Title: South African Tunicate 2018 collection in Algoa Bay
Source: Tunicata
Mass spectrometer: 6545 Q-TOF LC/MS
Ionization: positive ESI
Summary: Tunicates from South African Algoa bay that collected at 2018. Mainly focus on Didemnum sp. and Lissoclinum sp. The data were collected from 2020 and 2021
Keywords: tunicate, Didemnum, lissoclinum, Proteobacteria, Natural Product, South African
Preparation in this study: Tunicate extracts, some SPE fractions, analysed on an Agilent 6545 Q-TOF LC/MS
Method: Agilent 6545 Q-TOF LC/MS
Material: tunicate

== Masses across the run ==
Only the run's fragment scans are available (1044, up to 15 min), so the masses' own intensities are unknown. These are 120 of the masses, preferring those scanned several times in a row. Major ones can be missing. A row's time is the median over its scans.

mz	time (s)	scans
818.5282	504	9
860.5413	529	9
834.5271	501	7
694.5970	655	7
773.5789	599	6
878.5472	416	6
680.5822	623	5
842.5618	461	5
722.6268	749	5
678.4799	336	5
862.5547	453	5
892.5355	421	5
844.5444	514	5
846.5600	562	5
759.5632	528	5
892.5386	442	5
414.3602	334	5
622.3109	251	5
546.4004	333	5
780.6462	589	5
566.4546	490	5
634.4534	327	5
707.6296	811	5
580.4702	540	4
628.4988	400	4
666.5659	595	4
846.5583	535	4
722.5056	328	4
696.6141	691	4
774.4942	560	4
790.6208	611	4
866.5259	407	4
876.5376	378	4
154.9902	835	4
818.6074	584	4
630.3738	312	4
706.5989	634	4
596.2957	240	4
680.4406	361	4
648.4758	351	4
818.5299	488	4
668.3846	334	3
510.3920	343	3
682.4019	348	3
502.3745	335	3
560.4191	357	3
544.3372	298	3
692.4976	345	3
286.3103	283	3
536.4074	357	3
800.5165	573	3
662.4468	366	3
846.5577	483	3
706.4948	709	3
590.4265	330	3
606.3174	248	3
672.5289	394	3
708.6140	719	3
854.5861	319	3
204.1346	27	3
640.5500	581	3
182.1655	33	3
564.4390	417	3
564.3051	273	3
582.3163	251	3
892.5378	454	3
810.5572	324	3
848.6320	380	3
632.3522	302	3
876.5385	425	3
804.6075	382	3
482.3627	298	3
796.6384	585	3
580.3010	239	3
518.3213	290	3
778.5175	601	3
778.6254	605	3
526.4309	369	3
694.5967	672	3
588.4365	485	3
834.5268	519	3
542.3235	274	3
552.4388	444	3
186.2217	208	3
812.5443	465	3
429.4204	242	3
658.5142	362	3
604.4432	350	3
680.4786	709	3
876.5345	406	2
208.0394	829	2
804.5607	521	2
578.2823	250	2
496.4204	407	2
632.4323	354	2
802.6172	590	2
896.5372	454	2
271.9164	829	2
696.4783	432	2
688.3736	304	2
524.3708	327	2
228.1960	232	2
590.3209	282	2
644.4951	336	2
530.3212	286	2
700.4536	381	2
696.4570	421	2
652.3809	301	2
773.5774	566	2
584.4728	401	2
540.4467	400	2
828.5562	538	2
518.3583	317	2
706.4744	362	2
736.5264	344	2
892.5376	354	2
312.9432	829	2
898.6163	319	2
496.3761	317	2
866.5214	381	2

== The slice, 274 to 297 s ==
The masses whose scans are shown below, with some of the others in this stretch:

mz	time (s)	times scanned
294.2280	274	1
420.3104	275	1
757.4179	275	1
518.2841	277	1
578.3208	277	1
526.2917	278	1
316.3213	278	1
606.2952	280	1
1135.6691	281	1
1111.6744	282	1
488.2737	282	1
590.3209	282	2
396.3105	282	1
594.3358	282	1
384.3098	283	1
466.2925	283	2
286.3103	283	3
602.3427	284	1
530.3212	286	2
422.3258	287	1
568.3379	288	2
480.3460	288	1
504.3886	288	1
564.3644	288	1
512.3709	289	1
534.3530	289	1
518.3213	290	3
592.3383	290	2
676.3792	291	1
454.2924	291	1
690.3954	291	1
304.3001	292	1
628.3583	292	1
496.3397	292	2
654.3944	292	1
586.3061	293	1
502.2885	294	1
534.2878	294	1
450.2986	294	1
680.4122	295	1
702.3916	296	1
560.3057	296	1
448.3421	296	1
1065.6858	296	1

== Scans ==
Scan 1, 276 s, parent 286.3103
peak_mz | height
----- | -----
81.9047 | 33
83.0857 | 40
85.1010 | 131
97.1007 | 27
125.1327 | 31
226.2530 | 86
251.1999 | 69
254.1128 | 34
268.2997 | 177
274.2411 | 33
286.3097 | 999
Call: C18H40NO+; most likely C18H39NO as [M+H]+. No structure assigned.
Peak formulas, by exact mass:
- 83.0857 C6H11+
- 85.1010 C6H13+
- 97.1007 C7H13+
- 125.1327 C9H17+
- 226.2530 C15H32N+ (C3H8O lost)
- 268.2997 C18H38N+ (H2O lost)
- 286.3097 C18H40NO+ precursor

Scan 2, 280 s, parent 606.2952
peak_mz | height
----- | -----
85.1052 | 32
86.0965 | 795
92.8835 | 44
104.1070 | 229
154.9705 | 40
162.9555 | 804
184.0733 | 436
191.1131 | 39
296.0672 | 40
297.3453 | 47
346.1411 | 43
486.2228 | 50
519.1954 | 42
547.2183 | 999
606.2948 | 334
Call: Ion formula probably C30H50KNO7P+. Another ion of the same compound would help confirm this.
Peak formulas, by exact mass:
- 86.0965 C5H12N+
- 104.1070 C5H14NO+
- 162.9555 C2H5KO4P+
- 606.2948 C30H50KNO7P+ precursor

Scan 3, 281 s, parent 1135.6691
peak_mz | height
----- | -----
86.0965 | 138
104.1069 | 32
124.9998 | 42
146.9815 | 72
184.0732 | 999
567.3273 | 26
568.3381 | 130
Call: Ion formula probably C60H101N2O14P2+.
Peak formulas, by exact mass:
- 86.0965 C5H12N+
- 124.9998 C2H6O4P+

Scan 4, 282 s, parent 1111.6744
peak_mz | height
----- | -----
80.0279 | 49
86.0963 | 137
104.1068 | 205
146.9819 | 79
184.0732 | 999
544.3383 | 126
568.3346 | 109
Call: A weak lead: LPC 21:5, C29H50NO7P, [2M+H]+. Another ion of the same compound would help confirm this.
Peak formulas, by exact mass:
- 86.0963 C5H12N+
- 104.1068 C5H14NO+

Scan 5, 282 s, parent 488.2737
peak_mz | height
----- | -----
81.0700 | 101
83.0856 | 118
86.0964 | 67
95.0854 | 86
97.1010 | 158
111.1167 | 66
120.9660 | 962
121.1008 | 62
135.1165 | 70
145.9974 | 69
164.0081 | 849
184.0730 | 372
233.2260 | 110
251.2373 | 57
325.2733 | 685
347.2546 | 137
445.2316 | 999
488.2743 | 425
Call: The ion is C22H44NNaO7P+. Likely class: Glycerophospholipids.
Peak formulas, by exact mass:
- 81.0700 C6H9+
- 83.0856 C6H11+
- 86.0964 C5H12N+
- 95.0854 C7H11+
- 97.1010 C7H13+
- 111.1167 C8H15+
- 121.1008 C9H13+
- 135.1165 C10H15+
- 145.9974 C2H6NNaO3P+
- 164.0081 C2H8NNaO4P+
- 233.2260 C17H29+
- 251.2373 C17H31O+
- 325.2733 C20H37O3+ (C2H7NNaO4P lost)
- 347.2546 C20H36NaO3+ (C2H8NO4P lost)
- 445.2316 C20H39NaO7P+ (C2H5N lost)
- 488.2743 C22H44NNaO7P+ precursor

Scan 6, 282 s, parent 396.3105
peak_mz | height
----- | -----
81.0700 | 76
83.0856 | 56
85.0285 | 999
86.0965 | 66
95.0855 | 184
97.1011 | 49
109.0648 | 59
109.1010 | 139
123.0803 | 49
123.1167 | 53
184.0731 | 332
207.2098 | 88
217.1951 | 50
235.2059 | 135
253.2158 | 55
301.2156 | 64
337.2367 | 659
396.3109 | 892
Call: acylcarnitine; CAR 16:2; C23H41NO4; [M+H]+.
Peak formulas, by exact mass:
- 81.0700 C6H9+
- 83.0856 C6H11+
- 85.0285 C4H5O2+
- 86.0965 C5H12N+
- 95.0855 C7H11+
- 97.1011 C7H13+
- 109.0648 C7H9O+
- 109.1010 C8H13+
- 123.0803 C8H11O+
- 123.1167 C9H15+
- 207.2098 C15H27+ (C8H15NO4 lost)
- 217.1951 C16H25+ (C7H17NO4 lost)
- 235.2059 C16H27O+ (C7H15NO3 lost)
- 253.2158 C16H29O2+ (C7H13NO2 lost)
- 301.2156 C20H29O2+
- 337.2367 C20H33O4+ (C3H9N lost)
- 396.3109 C23H42NO4+ precursor

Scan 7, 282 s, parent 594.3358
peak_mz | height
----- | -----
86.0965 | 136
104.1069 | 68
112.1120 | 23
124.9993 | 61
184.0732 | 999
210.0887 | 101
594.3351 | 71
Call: Fragments with one fitting formula: 104.1069 C5H14NO+, 86.0965 C5H12N+. Formula candidates: C28H49N3NaO9+, score 0.10. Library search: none.

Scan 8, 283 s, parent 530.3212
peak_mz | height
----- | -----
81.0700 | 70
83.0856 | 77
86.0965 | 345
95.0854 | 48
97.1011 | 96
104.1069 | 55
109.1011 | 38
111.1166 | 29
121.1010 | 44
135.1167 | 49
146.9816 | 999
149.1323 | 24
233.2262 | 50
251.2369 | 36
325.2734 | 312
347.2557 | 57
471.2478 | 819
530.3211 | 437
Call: Lipid LPC 17:1 (C25H50NO7P, [M+Na]+); chains and positions are not fixed.
Peak formulas, by exact mass:
- 81.0700 C6H9+
- 83.0856 C6H11+
- 86.0965 C5H12N+
- 95.0854 C7H11+
- 97.1011 C7H13+
- 104.1069 C5H14NO+
- 121.1010 C9H13+
- 135.1167 C10H15+
- 146.9816 C2H5NaO4P+
- 233.2262 C17H29+
- 325.2734 C20H37O3+
- 347.2557 C20H36NaO3+ (C5H14NO4P lost)
- 471.2478 C22H41NaO7P+ (C3H9N lost)
- 530.3211 C25H50NNaO7P+ precursor

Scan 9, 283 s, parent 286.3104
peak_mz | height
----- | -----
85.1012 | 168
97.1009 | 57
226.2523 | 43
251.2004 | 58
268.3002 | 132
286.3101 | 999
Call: C18H40NO+; most likely C18H39NO as [M+H]+. No structure assigned.
Chance of each structure for C18H39NO [M+H]+:
- 4-(tetradecylamino)butan-2-ol, CCCCCCCCCCCCCCNCCC(C)O 0.25
- something else 0.75
Peak formulas, by exact mass:
- 85.1012 C6H13+
- 97.1009 C7H13+
- 226.2523 C15H32N+ (C3H8O lost)
- 268.3002 C18H38N+ (H2O lost)
- 286.3101 C18H40NO+ precursor

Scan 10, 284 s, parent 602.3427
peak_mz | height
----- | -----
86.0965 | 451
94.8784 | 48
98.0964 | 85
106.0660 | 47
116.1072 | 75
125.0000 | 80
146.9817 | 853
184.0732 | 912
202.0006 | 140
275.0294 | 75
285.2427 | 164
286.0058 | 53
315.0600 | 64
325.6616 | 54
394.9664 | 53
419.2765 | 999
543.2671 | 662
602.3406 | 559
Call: The ion is C28H54NNaO9P+.
Peak formulas, by exact mass:
- 86.0965 C5H12N+
- 98.0964 C6H12N+
- 106.0660 C7H8N+
- 116.1072 C6H14NO+
- 146.9817 C2H5NaO4P+
- 275.0294 C8H13NaO7P+
- 285.2427 C17H33O3+
- 315.0600 C11H17NaO7P+
- 419.2765 C23H40NaO5+ (C5H14NO4P lost)
- 543.2671 C25H45NaO9P+ (C3H9N lost)
- 602.3406 C28H54NNaO9P+ precursor

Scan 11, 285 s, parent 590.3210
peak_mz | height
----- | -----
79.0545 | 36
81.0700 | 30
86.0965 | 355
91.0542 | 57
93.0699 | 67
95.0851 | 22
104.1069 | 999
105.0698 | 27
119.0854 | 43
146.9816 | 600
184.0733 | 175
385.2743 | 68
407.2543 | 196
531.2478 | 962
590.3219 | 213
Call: A weak lead: LPC 22:6, C30H50NO7P, [M+Na]+.
Peak formulas, by exact mass:
- 86.0965 C5H12N+
- 91.0542 C7H7+
- 93.0699 C7H9+
- 104.1069 C5H14NO+
- 119.0854 C9H11+
- 146.9816 C2H5NaO4P+
- 385.2743 C25H37O3+
- 531.2478 C27H41NaO7P+ (C3H9N lost)
- 590.3219 C30H50NNaO7P+ precursor

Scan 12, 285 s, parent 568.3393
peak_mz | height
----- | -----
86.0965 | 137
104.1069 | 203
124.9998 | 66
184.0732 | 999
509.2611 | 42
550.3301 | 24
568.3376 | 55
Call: LPC 22:6, C30H50NO7P, [M+H]+; lysophosphatidylcholine by its class-specific fragments.
Peak formulas, by exact mass:
- 86.0965 C5H12N+
- 104.1069 C5H14NO+
- 124.9998 C2H6O4P+
- 568.3376 C30H51NO7P+ precursor

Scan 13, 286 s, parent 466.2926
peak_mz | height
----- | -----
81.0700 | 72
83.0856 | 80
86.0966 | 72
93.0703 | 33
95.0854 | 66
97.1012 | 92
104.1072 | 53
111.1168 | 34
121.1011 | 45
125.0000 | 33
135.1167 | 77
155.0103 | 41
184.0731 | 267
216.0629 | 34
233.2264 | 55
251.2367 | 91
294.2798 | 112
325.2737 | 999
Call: The ion is C22H45NO7P+. Likely class: Glycerophospholipids.
Peak formulas, by exact mass:
- 81.0700 C6H9+
- 83.0856 C6H11+
- 86.0966 C5H12N+
- 95.0854 C7H11+
- 97.1012 C7H13+
- 104.1072 C5H14NO+
- 121.1011 C9H13+
- 135.1167 C10H15+
- 155.0103 C3H8O5P+
- 233.2264 C17H29+
- 251.2367 C17H31O+
- 294.2798 C19H36NO+ (C3H9O6P lost)
- 325.2737 C20H37O3+ (C2H8NO4P lost)

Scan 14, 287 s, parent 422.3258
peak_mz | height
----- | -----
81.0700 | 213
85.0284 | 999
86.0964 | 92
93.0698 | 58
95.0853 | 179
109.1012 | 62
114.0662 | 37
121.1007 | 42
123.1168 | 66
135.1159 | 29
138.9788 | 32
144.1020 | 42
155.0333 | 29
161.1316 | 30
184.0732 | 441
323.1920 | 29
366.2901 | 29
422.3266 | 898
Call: Fragments with one fitting formula: 123.1168 C9H15+, 109.1012 C8H13+, 95.0853 C7H11+, 93.0698 C7H9+, 86.0964 C5H12N+, 85.0284 C4H5O2+, 81.0700 C6H9+. Formula: undetermined. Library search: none.

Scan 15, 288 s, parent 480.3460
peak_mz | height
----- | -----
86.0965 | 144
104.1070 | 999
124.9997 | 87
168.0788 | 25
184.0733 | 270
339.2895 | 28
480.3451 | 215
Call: The ion is C24H51NO6P+. Likely class: Glycerophospholipids.
Peak formulas, by exact mass:
- 86.0965 C5H12N+
- 104.1070 C5H14NO+
- 124.9997 C2H6O4P+
- 480.3451 C24H51NO6P+ precursor

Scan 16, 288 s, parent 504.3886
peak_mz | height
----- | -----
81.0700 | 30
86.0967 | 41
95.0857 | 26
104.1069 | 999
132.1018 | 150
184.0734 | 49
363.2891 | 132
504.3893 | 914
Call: Fragments with one fitting formula: 132.1018 C6H14NO2+, 104.1069 C5H14NO+. Often a marker: 104.1069 (choline); isomers are possible. Formula candidates: C27H54NO7+, score 0.51. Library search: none.

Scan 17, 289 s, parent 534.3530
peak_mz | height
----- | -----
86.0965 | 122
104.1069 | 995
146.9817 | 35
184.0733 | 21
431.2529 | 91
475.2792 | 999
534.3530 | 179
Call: C25H54NNaO7P+; most likely C25H54NO7P as [M+Na]+. No structure assigned.
Peak formulas, by exact mass:
- 86.0965 C5H12N+
- 104.1069 C5H14NO+
- 431.2529 C20H41NaO6P+ (C5H13NO lost)
- 475.2792 C22H45NaO7P+ (C3H9N lost)
- 534.3530 C25H54NNaO7P+ precursor

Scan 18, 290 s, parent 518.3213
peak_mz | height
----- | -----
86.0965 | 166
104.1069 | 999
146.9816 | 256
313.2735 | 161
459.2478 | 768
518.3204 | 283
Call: LPC 16:0, C24H50NO7P, [M+Na]+ (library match).
Peak formulas, by exact mass:
- 86.0965 C5H12N+
- 104.1069 C5H14NO+
- 146.9816 C2H5NaO4P+
- 313.2735 C19H37O3+
- 459.2478 C21H41NaO7P+ (C3H9N lost)
- 518.3204 C24H50NNaO7P+ precursor

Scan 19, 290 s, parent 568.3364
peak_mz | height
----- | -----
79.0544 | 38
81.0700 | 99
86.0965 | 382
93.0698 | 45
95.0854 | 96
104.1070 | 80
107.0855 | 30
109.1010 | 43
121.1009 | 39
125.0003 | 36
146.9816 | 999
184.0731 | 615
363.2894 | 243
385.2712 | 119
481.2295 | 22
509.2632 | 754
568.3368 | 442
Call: Lipid LPC 20:3 (C28H52NO7P, [M+Na]+); chains and positions are not fixed.
Peak formulas, by exact mass:
- 81.0700 C6H9+
- 86.0965 C5H12N+
- 93.0698 C7H9+
- 95.0854 C7H11+
- 104.1070 C5H14NO+
- 109.1010 C8H13+
- 146.9816 C2H5NaO4P+
- 363.2894 C23H39O3+
- 509.2632 C25H43NaO7P+ (C3H9N lost)
- 568.3368 C28H52NNaO7P+ precursor

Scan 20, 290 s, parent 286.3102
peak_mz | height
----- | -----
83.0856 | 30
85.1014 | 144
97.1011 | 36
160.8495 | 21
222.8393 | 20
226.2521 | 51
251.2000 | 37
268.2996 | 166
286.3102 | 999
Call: C18H40NO+; most likely C18H39NO as [M+H]+. No structure assigned.
Peak formulas, by exact mass:
- 83.0856 C6H11+
- 85.1014 C6H13+
- 97.1011 C7H13+
- 226.2521 C15H32N+ (C3H8O lost)
- 268.2996 C18H38N+ (H2O lost)
- 286.3102 C18H40NO+ precursor

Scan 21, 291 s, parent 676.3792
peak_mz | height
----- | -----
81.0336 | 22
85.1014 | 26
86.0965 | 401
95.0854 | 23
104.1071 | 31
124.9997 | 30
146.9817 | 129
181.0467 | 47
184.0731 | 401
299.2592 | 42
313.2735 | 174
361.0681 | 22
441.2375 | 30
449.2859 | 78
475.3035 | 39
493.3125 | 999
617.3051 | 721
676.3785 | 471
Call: Formula C31H60NO11P ([M+Na]+), rings plus double bonds: 3. No structure assigned.
Peak formulas, by exact mass:
- 86.0965 C5H12N+
- 146.9817 C2H5NaO4P+
- 181.0467 C7H10NaO4+
- 313.2735 C19H37O3+
- 449.2859 C24H42NaO6+
- 493.3125 C26H46NaO7+ (C5H14NO4P lost)
- 617.3051 C28H51NaO11P+ (C3H9N lost)
- 676.3785 C31H60NNaO11P+ precursor

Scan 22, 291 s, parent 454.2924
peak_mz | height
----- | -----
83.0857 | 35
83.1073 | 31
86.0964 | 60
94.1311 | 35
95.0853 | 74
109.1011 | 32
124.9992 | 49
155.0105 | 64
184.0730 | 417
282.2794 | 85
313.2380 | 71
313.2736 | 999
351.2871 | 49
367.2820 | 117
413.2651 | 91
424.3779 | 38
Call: The ion is C21H45NO7P+. A better scan would help confirm this.
Peak formulas, by exact mass:
- 86.0964 C5H12N+
- 95.0853 C7H11+
- 124.9992 C2H6O4P+
- 155.0105 C3H8O5P+
- 282.2794 C18H36NO+ (C3H9O6P lost)
- 313.2380 C18H33O4+
- 313.2736 C19H37O3+ (C2H8NO4P lost)
- 413.2651 C19H42O7P+ (C2H3N lost)

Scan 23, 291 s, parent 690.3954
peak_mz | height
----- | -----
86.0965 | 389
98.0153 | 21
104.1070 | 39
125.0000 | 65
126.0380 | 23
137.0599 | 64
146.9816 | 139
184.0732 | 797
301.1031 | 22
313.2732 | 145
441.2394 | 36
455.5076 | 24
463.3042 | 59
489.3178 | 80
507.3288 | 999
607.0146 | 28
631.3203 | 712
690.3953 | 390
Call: A weak lead: PC 24:1;O3, C32H62NO11P, [M+Na]+.
Peak formulas, by exact mass:
- 86.0965 C5H12N+
- 137.0599 C8H9O2+
- 146.9816 C2H5NaO4P+
- 313.2732 C19H37O3+
- 463.3042 C25H44NaO6+
- 507.3288 C27H48NaO7+ (C5H14NO4P lost)
- 631.3203 C29H53NaO11P+ (C3H9N lost)
- 690.3953 C32H62NNaO11P+ precursor

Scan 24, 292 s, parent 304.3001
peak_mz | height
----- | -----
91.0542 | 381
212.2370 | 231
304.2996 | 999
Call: The ion is C21H38N+.
Peak formulas, by exact mass:
- 91.0542 C7H7+
- 212.2370 C14H30N+ (C7H8 lost)
- 304.2996 C21H38N+ precursor

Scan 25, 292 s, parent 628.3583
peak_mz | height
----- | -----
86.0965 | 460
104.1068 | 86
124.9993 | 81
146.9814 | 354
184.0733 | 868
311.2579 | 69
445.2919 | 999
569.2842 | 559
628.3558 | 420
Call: C30H56NNaO9P+; most likely C30H56NO9P as [M+Na]+. No structure assigned.
Peak formulas, by exact mass:
- 86.0965 C5H12N+
- 104.1068 C5H14NO+
- 146.9814 C2H5NaO4P+
- 311.2579 C19H35O3+
- 569.2842 C27H47NaO9P+ (C3H9N lost)
- 628.3558 C30H56NNaO9P+ precursor

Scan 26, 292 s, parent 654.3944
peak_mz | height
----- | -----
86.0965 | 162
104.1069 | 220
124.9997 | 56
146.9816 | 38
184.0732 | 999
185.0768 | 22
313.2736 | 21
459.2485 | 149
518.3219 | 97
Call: Fragments with one fitting formula: 104.1069 C5H14NO+, 86.0965 C5H12N+. Often a marker: 104.1069 (choline); isomers are possible. Formula: undetermined. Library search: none.

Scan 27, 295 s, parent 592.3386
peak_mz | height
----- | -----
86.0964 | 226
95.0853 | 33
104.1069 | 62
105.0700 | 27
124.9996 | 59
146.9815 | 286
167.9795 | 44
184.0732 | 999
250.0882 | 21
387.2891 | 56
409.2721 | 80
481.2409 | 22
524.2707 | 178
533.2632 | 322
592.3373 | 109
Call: The ion is C30H52NNaO7P+.
Peak formulas, by exact mass:
- 86.0964 C5H12N+
- 104.1069 C5H14NO+
- 146.9815 C2H5NaO4P+
- 387.2891 C25H39O3+
- 533.2632 C27H43NaO7P+ (C3H9N lost)
- 592.3373 C30H52NNaO7P+ precursor

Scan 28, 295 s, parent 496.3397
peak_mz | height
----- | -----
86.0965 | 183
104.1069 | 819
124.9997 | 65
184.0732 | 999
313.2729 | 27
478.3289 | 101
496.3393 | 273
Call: Elutes with scan 18, and together they fit one molecule, C24H50NO7P, as [M+Na]+ there and [M+H]+ here. Level 3: LPC 16:0 | C24H50NO7P | [M+H]+. Branching and the place of the chain on the backbone are not determined.
Peak formulas, by exact mass:
- 86.0965 C5H12N+
- 104.1069 C5H14NO+
- 124.9997 C2H6O4P+
- 478.3289 C24H49NO6P+ (H2O lost)
- 496.3393 C24H51NO7P+ precursor

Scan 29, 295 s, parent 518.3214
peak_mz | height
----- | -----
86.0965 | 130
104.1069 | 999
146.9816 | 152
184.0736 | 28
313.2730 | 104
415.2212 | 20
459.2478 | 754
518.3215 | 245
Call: LPC 16:0, C24H50NO7P, [M+Na]+ (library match).
Peak formulas, by exact mass:
- 86.0965 C5H12N+
- 104.1069 C5H14NO+
- 146.9816 C2H5NaO4P+
- 313.2730 C19H37O3+
- 415.2212 C19H37NaO6P+ (C5H13NO lost)
- 459.2478 C21H41NaO7P+ (C3H9N lost)
- 518.3215 C24H50NNaO7P+ precursor

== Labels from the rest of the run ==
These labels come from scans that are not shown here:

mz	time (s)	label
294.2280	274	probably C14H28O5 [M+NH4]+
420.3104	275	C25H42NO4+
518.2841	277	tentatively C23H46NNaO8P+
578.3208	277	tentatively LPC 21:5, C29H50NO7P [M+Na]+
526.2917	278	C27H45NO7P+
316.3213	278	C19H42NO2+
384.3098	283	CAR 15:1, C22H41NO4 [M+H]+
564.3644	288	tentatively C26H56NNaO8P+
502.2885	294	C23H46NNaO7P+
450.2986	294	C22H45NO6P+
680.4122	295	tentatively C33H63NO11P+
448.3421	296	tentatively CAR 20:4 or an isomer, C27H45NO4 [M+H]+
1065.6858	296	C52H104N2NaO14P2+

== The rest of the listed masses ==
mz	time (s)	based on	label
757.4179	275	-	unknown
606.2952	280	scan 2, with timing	probably [M+K]+ of the molecule that gives 590.3209 (tentatively LPC 22:6)
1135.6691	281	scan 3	tentatively C60H101N2O14P2+
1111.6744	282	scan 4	tentatively LPC 21:5, C29H50NO7P [2M+H]+
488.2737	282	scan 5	C22H44NNaO7P+
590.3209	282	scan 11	tentatively LPC 22:6, C30H50NO7P [M+Na]+
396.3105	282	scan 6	CAR 16:2, C23H41NO4 [M+H]+
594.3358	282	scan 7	unknown
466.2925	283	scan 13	C22H45NO7P+
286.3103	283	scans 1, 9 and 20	probably C18H39NO [M+H]+
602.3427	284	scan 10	C28H54NNaO9P+
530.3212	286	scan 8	LPC 17:1, C25H50NO7P [M+Na]+
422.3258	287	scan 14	unknown
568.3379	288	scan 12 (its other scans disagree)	LPC 22:6, C30H50NO7P [M+H]+
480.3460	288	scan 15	C24H51NO6P+
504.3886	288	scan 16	unknown
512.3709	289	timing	probably [M+H]+ of the molecule that gives 534.3530 (C25H54NO7P)
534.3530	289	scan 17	probably C25H54NO7P [M+Na]+
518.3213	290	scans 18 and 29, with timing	probably [M+Na]+ of the molecule that gives 496.3397 (LPC 16:0)
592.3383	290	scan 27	C30H52NNaO7P+
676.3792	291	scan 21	probably C31H60NO11P [M+Na]+
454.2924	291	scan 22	probably C21H45NO7P+
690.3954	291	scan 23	tentatively PC 24:1;O3, C32H62NO11P [M+Na]+
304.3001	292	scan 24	C21H38N+
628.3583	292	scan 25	probably C30H56NO9P [M+Na]+
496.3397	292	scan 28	LPC 16:0, C24H50NO7P [M+H]+
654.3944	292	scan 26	unknown
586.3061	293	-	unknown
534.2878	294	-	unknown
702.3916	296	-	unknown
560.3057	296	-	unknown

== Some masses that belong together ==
- At 282 s, 2 masses probably come from one molecule, tentatively LPC 22:6 (C30H50NO7P): 590.3209 [M+Na]+ and 606.2952 [M+K]+.
- At 289 s, 2 masses probably come from one molecule, C25H54NO7P: 534.3530 [M+Na]+ and 512.3709 [M+H]+.
- At 292 s, 2 masses probably come from one molecule, LPC 16:0 (C24H50NO7P): 496.3397 [M+H]+ and 518.3213 [M+Na]+.